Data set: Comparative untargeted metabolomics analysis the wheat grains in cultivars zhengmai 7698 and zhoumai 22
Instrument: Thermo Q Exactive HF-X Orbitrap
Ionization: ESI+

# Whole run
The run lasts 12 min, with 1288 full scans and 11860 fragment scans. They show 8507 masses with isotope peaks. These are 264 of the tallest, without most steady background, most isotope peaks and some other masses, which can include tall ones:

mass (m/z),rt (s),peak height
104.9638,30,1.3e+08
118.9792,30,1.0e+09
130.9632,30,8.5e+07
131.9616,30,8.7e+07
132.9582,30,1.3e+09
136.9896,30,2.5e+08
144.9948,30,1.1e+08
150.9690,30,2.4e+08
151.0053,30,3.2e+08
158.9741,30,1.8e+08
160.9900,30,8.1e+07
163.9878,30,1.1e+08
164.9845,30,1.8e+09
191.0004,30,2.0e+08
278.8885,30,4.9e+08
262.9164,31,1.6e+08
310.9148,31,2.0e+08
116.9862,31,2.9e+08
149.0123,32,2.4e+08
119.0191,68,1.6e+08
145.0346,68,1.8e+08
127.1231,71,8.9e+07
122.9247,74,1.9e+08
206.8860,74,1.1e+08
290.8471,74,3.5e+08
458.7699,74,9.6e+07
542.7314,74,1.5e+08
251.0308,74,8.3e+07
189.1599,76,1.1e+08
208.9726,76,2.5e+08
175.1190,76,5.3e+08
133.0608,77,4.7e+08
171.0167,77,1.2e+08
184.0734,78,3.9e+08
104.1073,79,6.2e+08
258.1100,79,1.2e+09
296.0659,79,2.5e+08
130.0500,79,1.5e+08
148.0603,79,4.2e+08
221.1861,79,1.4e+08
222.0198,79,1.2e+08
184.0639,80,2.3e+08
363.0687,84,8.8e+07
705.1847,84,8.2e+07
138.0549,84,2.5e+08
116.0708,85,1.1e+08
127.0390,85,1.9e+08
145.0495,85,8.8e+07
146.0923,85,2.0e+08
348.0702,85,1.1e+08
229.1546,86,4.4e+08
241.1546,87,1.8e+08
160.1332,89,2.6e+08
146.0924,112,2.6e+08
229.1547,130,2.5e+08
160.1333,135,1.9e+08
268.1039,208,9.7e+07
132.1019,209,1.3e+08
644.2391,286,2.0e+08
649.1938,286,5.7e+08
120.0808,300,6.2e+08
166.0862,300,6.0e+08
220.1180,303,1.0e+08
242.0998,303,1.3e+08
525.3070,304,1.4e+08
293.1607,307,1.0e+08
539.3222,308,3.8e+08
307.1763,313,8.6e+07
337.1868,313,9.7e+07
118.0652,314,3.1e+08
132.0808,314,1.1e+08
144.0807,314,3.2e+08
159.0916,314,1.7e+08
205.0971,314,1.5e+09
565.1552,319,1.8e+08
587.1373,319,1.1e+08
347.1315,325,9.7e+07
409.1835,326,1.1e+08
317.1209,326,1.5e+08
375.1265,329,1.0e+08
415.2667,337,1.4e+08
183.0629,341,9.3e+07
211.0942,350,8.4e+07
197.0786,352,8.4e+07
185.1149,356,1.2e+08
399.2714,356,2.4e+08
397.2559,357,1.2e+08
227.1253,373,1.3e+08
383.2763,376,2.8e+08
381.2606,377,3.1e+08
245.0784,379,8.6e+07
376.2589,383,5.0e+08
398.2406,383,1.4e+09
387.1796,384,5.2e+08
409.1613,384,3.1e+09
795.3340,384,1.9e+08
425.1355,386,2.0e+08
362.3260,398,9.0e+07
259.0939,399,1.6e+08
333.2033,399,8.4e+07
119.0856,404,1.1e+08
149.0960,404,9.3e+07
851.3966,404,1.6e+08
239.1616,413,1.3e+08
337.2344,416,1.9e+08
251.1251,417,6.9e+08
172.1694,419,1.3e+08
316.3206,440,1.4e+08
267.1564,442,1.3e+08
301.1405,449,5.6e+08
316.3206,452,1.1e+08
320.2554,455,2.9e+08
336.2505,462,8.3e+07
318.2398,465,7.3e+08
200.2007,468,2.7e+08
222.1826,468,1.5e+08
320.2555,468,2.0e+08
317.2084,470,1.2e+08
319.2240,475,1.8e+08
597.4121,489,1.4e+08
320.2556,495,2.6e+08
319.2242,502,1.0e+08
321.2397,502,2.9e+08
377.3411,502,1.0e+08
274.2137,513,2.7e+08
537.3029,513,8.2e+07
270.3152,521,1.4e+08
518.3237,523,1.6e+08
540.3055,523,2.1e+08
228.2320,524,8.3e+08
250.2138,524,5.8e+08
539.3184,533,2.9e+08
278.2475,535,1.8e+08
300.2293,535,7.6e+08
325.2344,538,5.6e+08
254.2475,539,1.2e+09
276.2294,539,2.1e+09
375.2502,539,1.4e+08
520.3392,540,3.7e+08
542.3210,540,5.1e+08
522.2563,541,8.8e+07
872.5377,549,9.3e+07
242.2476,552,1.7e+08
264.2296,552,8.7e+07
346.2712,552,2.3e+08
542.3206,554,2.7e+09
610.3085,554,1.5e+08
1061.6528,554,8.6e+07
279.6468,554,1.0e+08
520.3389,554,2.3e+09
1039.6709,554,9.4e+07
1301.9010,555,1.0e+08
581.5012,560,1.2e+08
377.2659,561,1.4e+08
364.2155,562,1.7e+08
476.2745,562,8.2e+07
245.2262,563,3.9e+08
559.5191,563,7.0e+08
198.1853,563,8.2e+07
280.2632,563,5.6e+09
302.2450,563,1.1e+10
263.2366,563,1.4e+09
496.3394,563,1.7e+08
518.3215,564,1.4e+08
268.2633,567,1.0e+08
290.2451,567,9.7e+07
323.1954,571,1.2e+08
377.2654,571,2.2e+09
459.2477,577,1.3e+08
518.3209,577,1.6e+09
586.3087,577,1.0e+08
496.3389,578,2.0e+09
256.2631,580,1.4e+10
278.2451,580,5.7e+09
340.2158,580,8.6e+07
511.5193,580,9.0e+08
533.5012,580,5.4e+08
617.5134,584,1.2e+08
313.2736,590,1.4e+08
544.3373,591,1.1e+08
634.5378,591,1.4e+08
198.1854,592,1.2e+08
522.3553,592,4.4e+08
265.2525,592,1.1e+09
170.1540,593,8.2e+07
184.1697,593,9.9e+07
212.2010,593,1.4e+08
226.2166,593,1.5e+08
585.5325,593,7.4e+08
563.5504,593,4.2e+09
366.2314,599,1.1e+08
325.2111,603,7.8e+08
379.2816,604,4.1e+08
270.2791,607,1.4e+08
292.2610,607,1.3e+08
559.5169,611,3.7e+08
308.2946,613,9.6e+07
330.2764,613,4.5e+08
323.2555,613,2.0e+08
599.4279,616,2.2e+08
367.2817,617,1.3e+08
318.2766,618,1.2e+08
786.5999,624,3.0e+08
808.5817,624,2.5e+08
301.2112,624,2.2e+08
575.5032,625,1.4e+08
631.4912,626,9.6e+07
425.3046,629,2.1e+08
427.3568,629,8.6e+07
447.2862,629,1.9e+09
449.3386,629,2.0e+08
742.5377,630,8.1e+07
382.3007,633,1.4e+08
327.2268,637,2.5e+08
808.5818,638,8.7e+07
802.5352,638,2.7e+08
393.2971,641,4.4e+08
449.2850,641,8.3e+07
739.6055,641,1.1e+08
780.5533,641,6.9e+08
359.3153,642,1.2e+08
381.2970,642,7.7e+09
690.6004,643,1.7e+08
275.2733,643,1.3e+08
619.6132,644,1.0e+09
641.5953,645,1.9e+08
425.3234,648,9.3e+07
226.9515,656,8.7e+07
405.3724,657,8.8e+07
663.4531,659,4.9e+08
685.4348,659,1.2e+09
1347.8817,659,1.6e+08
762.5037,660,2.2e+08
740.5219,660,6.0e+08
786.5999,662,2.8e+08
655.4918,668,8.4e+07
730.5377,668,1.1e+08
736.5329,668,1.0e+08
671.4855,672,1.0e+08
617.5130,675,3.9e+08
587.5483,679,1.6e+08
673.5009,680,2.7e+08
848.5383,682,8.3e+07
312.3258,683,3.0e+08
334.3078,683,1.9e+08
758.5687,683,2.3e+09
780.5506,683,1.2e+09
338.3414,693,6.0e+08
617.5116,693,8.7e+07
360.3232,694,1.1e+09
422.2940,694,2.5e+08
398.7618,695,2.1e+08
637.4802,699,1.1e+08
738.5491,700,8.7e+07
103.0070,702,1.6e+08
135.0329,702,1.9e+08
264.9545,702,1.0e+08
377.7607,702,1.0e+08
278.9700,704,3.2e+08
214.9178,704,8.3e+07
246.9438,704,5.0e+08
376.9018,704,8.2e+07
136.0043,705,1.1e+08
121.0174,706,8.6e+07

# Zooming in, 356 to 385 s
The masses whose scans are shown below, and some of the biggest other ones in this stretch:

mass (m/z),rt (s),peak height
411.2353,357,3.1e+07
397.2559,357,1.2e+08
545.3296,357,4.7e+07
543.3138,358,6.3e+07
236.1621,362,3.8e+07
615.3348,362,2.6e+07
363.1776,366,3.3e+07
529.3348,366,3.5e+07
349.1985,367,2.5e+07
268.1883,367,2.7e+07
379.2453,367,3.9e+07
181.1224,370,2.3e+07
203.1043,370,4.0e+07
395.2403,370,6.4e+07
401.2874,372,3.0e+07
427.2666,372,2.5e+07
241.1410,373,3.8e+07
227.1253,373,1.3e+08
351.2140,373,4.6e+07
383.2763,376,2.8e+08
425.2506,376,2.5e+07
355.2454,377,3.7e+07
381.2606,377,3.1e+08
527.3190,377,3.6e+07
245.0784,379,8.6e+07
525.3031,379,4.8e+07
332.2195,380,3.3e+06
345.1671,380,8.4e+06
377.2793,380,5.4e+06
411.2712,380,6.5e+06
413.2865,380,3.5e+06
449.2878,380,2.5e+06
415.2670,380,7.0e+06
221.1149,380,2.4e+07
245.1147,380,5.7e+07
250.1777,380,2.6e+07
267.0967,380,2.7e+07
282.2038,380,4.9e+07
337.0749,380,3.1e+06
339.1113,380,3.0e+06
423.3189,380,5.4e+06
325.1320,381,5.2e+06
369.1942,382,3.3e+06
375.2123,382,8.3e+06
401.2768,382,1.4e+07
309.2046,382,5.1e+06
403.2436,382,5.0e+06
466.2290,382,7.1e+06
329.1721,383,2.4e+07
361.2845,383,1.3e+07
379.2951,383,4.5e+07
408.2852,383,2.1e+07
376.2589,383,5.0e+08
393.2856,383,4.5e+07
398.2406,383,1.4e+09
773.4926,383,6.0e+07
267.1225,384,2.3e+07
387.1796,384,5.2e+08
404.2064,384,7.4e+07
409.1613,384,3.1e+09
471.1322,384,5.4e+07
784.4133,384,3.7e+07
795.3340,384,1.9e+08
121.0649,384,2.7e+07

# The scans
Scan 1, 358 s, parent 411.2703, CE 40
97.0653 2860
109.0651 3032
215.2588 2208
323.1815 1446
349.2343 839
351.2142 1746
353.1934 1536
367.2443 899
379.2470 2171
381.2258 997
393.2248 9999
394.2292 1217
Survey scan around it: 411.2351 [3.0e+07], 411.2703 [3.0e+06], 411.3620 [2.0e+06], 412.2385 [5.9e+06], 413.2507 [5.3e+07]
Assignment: By mass alone: 109.0651 C7H9O+, 97.0653 C6H9O+. Formula: undetermined. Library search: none. The spectrum may be mixed.

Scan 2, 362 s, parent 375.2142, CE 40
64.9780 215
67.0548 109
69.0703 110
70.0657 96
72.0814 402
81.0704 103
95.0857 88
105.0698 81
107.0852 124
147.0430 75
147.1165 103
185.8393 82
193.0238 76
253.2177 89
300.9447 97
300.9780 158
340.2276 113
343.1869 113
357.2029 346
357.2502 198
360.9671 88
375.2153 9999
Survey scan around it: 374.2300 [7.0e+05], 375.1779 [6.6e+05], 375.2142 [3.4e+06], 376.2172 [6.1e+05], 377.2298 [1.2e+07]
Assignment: By mass alone: 147.1165 C11H15+, 107.0852 C8H11+, 105.0698 C8H9+, 95.0857 C7H11+, 81.0704 C6H9+, 72.0814 C4H10N+, 70.0657 C4H8N+, 69.0703 C5H9+, 67.0548 C5H7+. Formula: undetermined. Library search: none.

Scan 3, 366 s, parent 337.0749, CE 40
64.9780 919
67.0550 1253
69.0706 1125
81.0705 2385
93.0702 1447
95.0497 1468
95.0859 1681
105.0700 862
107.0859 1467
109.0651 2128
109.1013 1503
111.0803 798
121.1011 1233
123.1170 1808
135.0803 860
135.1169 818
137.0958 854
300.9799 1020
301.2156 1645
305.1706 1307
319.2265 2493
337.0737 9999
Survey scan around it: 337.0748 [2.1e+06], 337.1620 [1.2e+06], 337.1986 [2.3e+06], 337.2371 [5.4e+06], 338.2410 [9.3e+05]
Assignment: By mass alone: 135.1169 C10H15+, 123.1170 C9H15+, 121.1011 C9H13+, 109.1013 C8H13+, 109.0651 C7H9O+, 107.0859 C8H11+, 105.0700 C8H9+, 95.0859 C7H11+, 95.0497 C6H7O+, 93.0702 C7H9+, 81.0705 C6H9+, 69.0706 C5H9+, 67.0550 C5H7+. Formula: undetermined. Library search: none. The spectrum may be mixed.

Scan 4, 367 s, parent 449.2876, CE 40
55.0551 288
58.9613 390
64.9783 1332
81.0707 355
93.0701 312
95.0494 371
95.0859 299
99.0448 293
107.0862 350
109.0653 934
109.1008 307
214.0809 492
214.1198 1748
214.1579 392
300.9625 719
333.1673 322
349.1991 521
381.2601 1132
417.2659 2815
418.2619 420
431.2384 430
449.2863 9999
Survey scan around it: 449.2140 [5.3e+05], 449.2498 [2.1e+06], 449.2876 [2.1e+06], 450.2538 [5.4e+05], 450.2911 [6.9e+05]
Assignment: By mass alone: 109.1008 C8H13+, 109.0653 C7H9O+, 107.0862 C8H11+, 99.0448 C5H7O2+, 95.0859 C7H11+, 95.0494 C6H7O+, 93.0701 C7H9+, 81.0707 C6H9+, 55.0551 C4H7+. Formula: undetermined. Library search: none. The spectrum may be mixed.

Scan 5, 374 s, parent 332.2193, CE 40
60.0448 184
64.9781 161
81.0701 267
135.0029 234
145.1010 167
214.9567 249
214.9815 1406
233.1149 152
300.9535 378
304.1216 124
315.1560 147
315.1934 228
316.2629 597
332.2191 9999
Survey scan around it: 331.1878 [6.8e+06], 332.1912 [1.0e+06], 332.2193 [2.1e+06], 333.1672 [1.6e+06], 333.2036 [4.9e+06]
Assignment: Composition C18H31NNaO3+; not identified further. This ion alone may not settle the call.

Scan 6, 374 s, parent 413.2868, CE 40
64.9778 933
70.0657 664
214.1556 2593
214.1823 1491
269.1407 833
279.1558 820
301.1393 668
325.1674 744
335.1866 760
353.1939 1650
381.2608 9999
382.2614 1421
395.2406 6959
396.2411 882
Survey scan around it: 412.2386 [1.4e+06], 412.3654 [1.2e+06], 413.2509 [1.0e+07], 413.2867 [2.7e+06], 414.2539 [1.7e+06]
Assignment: Mass differences fit CH4O to 381.2608. By mass alone: 70.0657 C4H8N+. Formula: undetermined. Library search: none. The spectrum may be mixed.

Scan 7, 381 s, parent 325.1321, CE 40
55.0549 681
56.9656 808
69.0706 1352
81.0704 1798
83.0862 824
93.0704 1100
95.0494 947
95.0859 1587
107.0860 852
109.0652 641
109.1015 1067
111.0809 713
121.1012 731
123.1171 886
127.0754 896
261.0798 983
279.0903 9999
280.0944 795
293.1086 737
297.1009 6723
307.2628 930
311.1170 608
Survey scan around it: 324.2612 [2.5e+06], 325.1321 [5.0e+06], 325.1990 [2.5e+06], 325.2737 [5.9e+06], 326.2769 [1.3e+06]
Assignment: Mass differences fit C2H4 to 297.1009, C2H6O to 279.0903. By mass alone: 123.1171 C9H15+, 121.1012 C9H13+, 111.0809 C7H11O+, 109.1015 C8H13+, 109.0652 C7H9O+, 107.0860 C8H11+, 95.0859 C7H11+, 95.0494 C6H7O+, 93.0704 C7H9+, 83.0862 C6H11+, 81.0704 C6H9+, 69.0706 C5H9+, 55.0549 C4H7+. Ranked ion formulas (unconfirmed): C13H25O7S+, score 0.24. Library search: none. The spectrum may be mixed.

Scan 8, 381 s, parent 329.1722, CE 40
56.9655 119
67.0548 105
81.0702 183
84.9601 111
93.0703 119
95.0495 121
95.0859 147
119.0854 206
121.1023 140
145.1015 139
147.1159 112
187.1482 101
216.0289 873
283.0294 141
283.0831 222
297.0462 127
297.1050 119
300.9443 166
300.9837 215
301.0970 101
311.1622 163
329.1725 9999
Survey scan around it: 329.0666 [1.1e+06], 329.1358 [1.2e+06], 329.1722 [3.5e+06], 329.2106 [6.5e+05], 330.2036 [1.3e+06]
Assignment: Mass differences fit H2O to 311.1622. By mass alone: 145.1015 C11H13+, 119.0854 C9H11+, 95.0859 C7H11+, 95.0495 C6H7O+, 93.0703 C7H9+, 81.0702 C6H9+, 67.0548 C5H7+. Formula: undetermined. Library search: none.

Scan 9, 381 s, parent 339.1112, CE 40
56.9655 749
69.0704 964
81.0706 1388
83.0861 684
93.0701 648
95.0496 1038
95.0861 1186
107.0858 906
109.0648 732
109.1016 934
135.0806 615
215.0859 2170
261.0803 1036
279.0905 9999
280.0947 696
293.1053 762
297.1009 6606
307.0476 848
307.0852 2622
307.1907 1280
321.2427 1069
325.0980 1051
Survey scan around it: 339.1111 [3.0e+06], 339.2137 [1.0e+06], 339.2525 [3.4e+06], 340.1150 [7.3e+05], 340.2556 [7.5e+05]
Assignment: Mass differences fit C2H2O to 297.1009, C2H4O2 to 279.0905. By mass alone: 135.0806 C9H11O+, 109.1016 C8H13+, 107.0858 C8H11+, 95.0861 C7H11+, 95.0496 C6H7O+, 93.0701 C7H9+, 83.0861 C6H11+, 81.0706 C6H9+, 69.0704 C5H9+. Ranked ion formulas (unconfirmed): C13H23O8S+, score 0.39. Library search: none. The spectrum may be mixed.

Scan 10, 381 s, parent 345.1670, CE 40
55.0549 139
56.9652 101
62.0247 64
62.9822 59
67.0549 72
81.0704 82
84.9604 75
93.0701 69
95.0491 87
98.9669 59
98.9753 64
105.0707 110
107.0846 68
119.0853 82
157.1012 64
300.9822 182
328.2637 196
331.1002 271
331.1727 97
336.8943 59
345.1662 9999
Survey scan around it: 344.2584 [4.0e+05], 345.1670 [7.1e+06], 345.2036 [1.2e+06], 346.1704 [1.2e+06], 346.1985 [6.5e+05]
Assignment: Tentative composition C18H26NaO5+. This scan alone may not settle the call.

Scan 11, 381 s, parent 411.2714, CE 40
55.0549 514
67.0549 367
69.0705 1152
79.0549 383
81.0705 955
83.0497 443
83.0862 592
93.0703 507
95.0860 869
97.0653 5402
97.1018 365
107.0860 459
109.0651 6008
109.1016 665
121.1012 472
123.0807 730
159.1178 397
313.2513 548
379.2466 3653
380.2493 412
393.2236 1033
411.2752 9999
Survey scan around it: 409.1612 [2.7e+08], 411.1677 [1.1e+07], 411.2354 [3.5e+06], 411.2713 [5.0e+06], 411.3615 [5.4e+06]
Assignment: Mass differences fit CH4O to 379.2466. By mass alone: 159.1178 C12H15+, 123.0807 C8H11O+, 121.1012 C9H13+, 109.1016 C8H13+, 109.0651 C7H9O+, 107.0860 C8H11+, 97.1018 C7H13+, 97.0653 C6H9O+, 95.0860 C7H11+, 93.0703 C7H9+, 83.0862 C6H11+, 83.0497 C5H7O+, 81.0705 C6H9+, 79.0549 C6H7+, 69.0705 C5H9+, 67.0549 C5H7+, 55.0549 C4H7+. Formula: undetermined. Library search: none. The spectrum may be mixed.

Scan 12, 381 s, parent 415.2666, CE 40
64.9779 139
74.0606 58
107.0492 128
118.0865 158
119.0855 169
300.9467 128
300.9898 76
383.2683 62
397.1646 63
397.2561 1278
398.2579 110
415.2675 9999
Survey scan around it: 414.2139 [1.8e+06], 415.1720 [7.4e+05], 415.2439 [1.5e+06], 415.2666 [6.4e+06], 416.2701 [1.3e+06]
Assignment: Tentative composition C20H40NaO7+. This ion alone may not settle the call.
Assigned peaks:
- 107.0492 C7H7O+
- 119.0855 C9H11+
- 397.2561 C20H38NaO6+ (H2O lost)
- 415.2675 precursor

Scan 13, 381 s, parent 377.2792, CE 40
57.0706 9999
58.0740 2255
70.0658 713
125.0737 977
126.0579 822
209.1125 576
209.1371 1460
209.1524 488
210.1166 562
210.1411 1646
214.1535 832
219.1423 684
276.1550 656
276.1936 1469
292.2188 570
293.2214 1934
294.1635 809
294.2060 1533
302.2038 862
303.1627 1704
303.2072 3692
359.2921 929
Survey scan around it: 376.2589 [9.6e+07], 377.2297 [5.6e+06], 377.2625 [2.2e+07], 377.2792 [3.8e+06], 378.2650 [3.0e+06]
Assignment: By mass alone: 70.0658 C4H8N+, 57.0706 C4H9+. Ranked ion formulas (unconfirmed): C22H37N2O3+, score 0.26. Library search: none. The spectrum may be mixed.

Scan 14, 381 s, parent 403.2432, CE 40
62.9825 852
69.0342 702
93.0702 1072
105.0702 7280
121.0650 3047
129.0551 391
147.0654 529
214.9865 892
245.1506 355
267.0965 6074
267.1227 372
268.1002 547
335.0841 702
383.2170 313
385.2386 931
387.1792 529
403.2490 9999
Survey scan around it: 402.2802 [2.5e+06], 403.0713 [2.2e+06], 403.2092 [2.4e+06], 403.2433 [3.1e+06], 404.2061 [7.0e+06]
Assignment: By mass alone: 129.0551 C6H9O3+, 121.0650 C8H9O+, 105.0702 C8H9+, 93.0702 C7H9+, 69.0342 C4H5O+. Formula: undetermined. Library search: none. The spectrum may be mixed.

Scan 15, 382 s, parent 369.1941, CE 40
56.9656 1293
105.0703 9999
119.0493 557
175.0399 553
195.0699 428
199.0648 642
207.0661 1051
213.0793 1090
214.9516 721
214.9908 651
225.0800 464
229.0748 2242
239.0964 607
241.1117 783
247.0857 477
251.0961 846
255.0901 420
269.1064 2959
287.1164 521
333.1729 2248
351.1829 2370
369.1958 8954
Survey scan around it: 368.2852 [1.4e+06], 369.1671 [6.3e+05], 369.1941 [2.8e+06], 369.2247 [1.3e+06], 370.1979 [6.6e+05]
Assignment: Ranked ion formulas (unconfirmed): C16H33O7S+, score 0.86. Top candidate: [M+H]+ of C16H32O7S. Assuming C16H33O7S+: assigned product ions: 351.1829 C16H31O6S+, 333.1729 C16H29O5S+, 287.1164 C10H23O7S+, 269.1064 C10H21O6S+, 255.0901 C9H19O6S+, 251.0961 C10H19O5S+, 241.1117 C9H21O5S+, 239.0964 C9H19O5S+, 229.0748 C7H17O6S+, 225.0800 C8H17O5S+, 213.0793 C7H17O5S+, 199.0648 C6H15O5S+, 195.0699 C7H15O4S+, 119.0493 C8H7O+, 105.0703 C8H9+. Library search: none. The spectrum may be mixed.

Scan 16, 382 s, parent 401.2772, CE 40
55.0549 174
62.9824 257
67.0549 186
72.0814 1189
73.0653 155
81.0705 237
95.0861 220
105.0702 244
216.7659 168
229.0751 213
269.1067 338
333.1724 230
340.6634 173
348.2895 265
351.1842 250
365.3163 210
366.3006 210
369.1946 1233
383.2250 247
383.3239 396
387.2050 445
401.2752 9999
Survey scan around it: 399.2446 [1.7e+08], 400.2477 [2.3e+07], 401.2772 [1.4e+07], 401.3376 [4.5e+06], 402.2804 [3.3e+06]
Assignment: By mass alone: 105.0702 C8H9+, 95.0861 C7H11+, 81.0705 C6H9+, 73.0653 C4H9O+, 72.0814 C4H10N+, 67.0549 C5H7+, 55.0549 C4H7+. Formula: undetermined. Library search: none.

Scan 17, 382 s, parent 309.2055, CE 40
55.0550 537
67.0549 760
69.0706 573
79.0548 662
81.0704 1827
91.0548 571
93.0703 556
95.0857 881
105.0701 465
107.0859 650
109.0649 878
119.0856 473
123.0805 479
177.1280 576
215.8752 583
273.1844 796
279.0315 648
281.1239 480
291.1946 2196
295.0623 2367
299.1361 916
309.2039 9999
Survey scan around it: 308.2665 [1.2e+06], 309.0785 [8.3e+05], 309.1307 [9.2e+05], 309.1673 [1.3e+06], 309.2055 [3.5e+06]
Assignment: Mass differences fit H2O to 291.1946, 2 H2O to 273.1844. By mass alone: 119.0856 C9H11+, 109.0649 C7H9O+, 107.0859 C8H11+, 105.0701 C8H9+, 95.0857 C7H11+, 93.0703 C7H9+, 91.0548 C7H7+, 81.0704 C6H9+, 79.0548 C6H7+, 69.0706 C5H9+, 67.0549 C5H7+, 55.0550 C4H7+. Formula: undetermined. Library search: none. The spectrum may be mixed.

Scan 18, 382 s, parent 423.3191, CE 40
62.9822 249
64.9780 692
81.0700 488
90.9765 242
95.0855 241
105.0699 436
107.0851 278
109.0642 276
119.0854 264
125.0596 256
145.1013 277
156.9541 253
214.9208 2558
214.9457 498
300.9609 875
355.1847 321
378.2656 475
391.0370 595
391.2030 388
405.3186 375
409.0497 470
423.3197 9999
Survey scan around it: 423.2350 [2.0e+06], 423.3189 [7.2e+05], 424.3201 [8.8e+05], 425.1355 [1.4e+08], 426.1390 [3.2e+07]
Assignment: By mass alone: 145.1013 C11H13+, 119.0854 C9H11+, 107.0851 C8H11+, 105.0699 C8H9+, 95.0855 C7H11+, 81.0700 C6H9+. Formula: undetermined. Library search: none. The spectrum may be mixed.

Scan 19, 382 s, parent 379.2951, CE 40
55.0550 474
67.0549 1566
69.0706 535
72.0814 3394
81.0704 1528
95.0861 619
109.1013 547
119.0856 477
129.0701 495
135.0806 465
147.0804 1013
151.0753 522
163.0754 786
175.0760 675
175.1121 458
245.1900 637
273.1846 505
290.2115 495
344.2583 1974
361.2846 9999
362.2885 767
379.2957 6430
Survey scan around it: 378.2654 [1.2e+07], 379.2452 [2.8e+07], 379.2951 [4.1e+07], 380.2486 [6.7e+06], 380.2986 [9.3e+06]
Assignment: Likely formula C22H38N2O3 ([M+H]+, ion C22H39N2O3+).
Assigned peaks:
- 55.0550 C4H7+
- 67.0549 C5H7+
- 69.0706 C5H9+
- 72.0814 C4H10N+
- 81.0704 C6H9+
- 95.0861 C7H11+
- 109.1013 C8H13+
- 119.0856 C9H11+
- 129.0701 C10H9+
- 135.0806 C9H11O+
- 147.0804 C10H11O+
- 151.0753 C9H11O2+
- 163.0754 C10H11O2+
- 175.0760 C11H11O2+
- 175.1121 C12H15O+
- 245.1900 C17H25O+
- 290.2115 C18H28NO2+ (C4H11NO lost)
- 344.2583 C22H34NO2+ (H2O + NH3 lost)
- 361.2846 C22H37N2O2+ (H2O lost)
- 379.2957 precursor

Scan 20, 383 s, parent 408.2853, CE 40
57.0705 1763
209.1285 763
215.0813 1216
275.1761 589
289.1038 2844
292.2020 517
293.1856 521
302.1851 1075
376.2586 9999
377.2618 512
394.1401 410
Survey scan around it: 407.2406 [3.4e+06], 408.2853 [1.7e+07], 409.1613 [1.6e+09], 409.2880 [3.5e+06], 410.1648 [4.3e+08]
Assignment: Tentative composition C22H38N3O4+.

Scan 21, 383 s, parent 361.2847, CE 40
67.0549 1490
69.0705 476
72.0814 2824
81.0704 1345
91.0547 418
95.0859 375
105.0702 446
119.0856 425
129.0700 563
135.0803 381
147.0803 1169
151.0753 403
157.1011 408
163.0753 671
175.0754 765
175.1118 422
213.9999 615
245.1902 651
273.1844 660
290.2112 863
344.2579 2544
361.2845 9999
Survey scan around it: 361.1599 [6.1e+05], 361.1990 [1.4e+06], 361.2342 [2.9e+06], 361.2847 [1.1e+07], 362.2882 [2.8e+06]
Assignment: Comes out with scan 19, and the two masses fit one molecule, C22H38N2O3, as [M+H]+ there and [M+H-H2O]+ here. The ion is then C22H37N2O2+.
Assigned peaks:
- 67.0549 C5H7+
- 69.0705 C5H9+
- 72.0814 C4H10N+
- 81.0704 C6H9+
- 91.0547 C7H7+
- 95.0859 C7H11+
- 105.0702 C8H9+
- 119.0856 C9H11+
- 129.0700 C10H9+
- 135.0803 C9H11O+
- 147.0803 C10H11O+
- 151.0753 C9H11O2+
- 157.1011 C12H13+
- 163.0753 C10H11O2+
- 175.0754 C11H11O2+
- 175.1118 C12H15O+
- 245.1902 C17H25O+
- 273.1844 C18H25O2+ (C4H12N2 lost)
- 290.2112 C18H28NO2+ (C4H9N lost)
- 344.2579 C22H34NO2+ (NH3 lost)
- 361.2845 precursor

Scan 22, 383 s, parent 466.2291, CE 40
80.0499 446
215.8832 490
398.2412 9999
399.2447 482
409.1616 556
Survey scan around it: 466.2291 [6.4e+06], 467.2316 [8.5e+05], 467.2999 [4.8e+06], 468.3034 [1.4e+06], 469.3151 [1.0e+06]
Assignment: Formula: undetermined. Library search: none.

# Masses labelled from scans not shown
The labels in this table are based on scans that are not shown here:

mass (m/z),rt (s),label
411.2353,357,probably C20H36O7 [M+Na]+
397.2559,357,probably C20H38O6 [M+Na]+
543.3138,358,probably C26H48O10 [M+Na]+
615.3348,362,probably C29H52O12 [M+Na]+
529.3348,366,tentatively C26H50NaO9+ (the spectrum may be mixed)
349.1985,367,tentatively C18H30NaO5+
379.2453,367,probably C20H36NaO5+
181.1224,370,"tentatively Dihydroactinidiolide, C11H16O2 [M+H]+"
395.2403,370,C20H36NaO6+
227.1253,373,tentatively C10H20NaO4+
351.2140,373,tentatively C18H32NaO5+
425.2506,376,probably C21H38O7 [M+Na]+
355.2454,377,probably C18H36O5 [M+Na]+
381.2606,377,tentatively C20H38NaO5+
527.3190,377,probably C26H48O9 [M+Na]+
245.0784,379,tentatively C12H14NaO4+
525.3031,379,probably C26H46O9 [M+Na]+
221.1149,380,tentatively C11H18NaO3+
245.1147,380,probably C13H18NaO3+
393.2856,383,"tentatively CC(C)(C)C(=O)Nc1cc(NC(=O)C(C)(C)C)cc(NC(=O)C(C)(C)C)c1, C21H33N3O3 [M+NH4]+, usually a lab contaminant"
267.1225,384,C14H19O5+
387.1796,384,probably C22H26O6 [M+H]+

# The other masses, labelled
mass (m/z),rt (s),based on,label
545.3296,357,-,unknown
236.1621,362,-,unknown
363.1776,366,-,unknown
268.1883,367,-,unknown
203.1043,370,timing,probably [M+Na]+ of the molecule that gives 181.1224 (tentatively Dihydroactinidiolide)
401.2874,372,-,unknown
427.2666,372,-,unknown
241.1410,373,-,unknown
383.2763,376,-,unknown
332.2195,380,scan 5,probably C18H31NNaO3+
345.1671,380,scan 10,tentatively C18H26NaO5+
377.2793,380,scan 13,unknown
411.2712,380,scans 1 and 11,unknown
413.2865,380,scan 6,unknown
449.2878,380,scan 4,unknown
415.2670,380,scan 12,tentatively C20H40NaO7+
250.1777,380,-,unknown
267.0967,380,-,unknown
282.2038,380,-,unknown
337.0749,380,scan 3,unknown
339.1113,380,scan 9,unknown
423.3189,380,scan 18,unknown
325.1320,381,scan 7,unknown
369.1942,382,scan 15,unknown
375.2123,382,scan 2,unknown
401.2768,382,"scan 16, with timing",probably [M+Na]+ of the molecule that gives 379.2951 (C22H38N2O3)
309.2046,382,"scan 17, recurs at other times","unknown (perhaps background, or a peak's tail)"
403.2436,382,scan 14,unknown
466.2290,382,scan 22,unknown
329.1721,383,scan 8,unknown
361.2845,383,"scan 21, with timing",probably [M+H-H2O]+ of the molecule that gives 379.2951 (C22H38N2O3)
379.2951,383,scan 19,probably C22H38N2O3 [M+H]+
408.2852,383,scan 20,tentatively C22H38N3O4+
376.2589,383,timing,"probably [M+H]+ of the molecule that gives 393.2856 (C21H33N3O3), usually a lab contaminant"
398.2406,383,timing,"probably [M+Na]+ of the molecule that gives 393.2856 (C21H33N3O3), usually a lab contaminant"
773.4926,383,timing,"probably [2M+Na]+ of the molecule that gives 393.2856 (C21H33N3O3), usually a lab contaminant"
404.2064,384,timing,probably [M+NH4]+ of the molecule that gives 387.1796 (C22H26O6)
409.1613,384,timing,probably [M+Na]+ of the molecule that gives 387.1796 (C22H26O6)
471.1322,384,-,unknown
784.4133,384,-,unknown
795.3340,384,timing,probably [2M+Na]+ of the molecule that gives 387.1796 (C22H26O6)
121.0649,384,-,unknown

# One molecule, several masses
- At 370 s, 2 masses probably come from one molecule, tentatively Dihydroactinidiolide (C11H16O2): 181.1224 [M+H]+ and 203.1043 [M+Na]+.
- At 383 s, 3 masses probably come from one molecule, C22H38N2O3: 379.2951 [M+H]+, 401.2768 [M+Na]+ and 361.2845 [M+H-H2O]+.
- At 383 s, 4 masses probably come from one molecule, tentatively CC(C)(C)C(=O)Nc1cc(NC(=O)C(C)(C)C)cc(NC(=O)C(C)(C)C)c1 (C21H33N3O3), usually a lab contaminant: 393.2856 [M+NH4]+, 376.2589 [M+H]+, 398.2406 [M+Na]+ and 773.4926 [2M+Na]+.
- At 384 s, 4 masses probably come from one molecule, C22H26O6: 387.1796 [M+H]+, 409.1613 [M+Na]+, 404.2064 [M+NH4]+ and 795.3340 [2M+Na]+.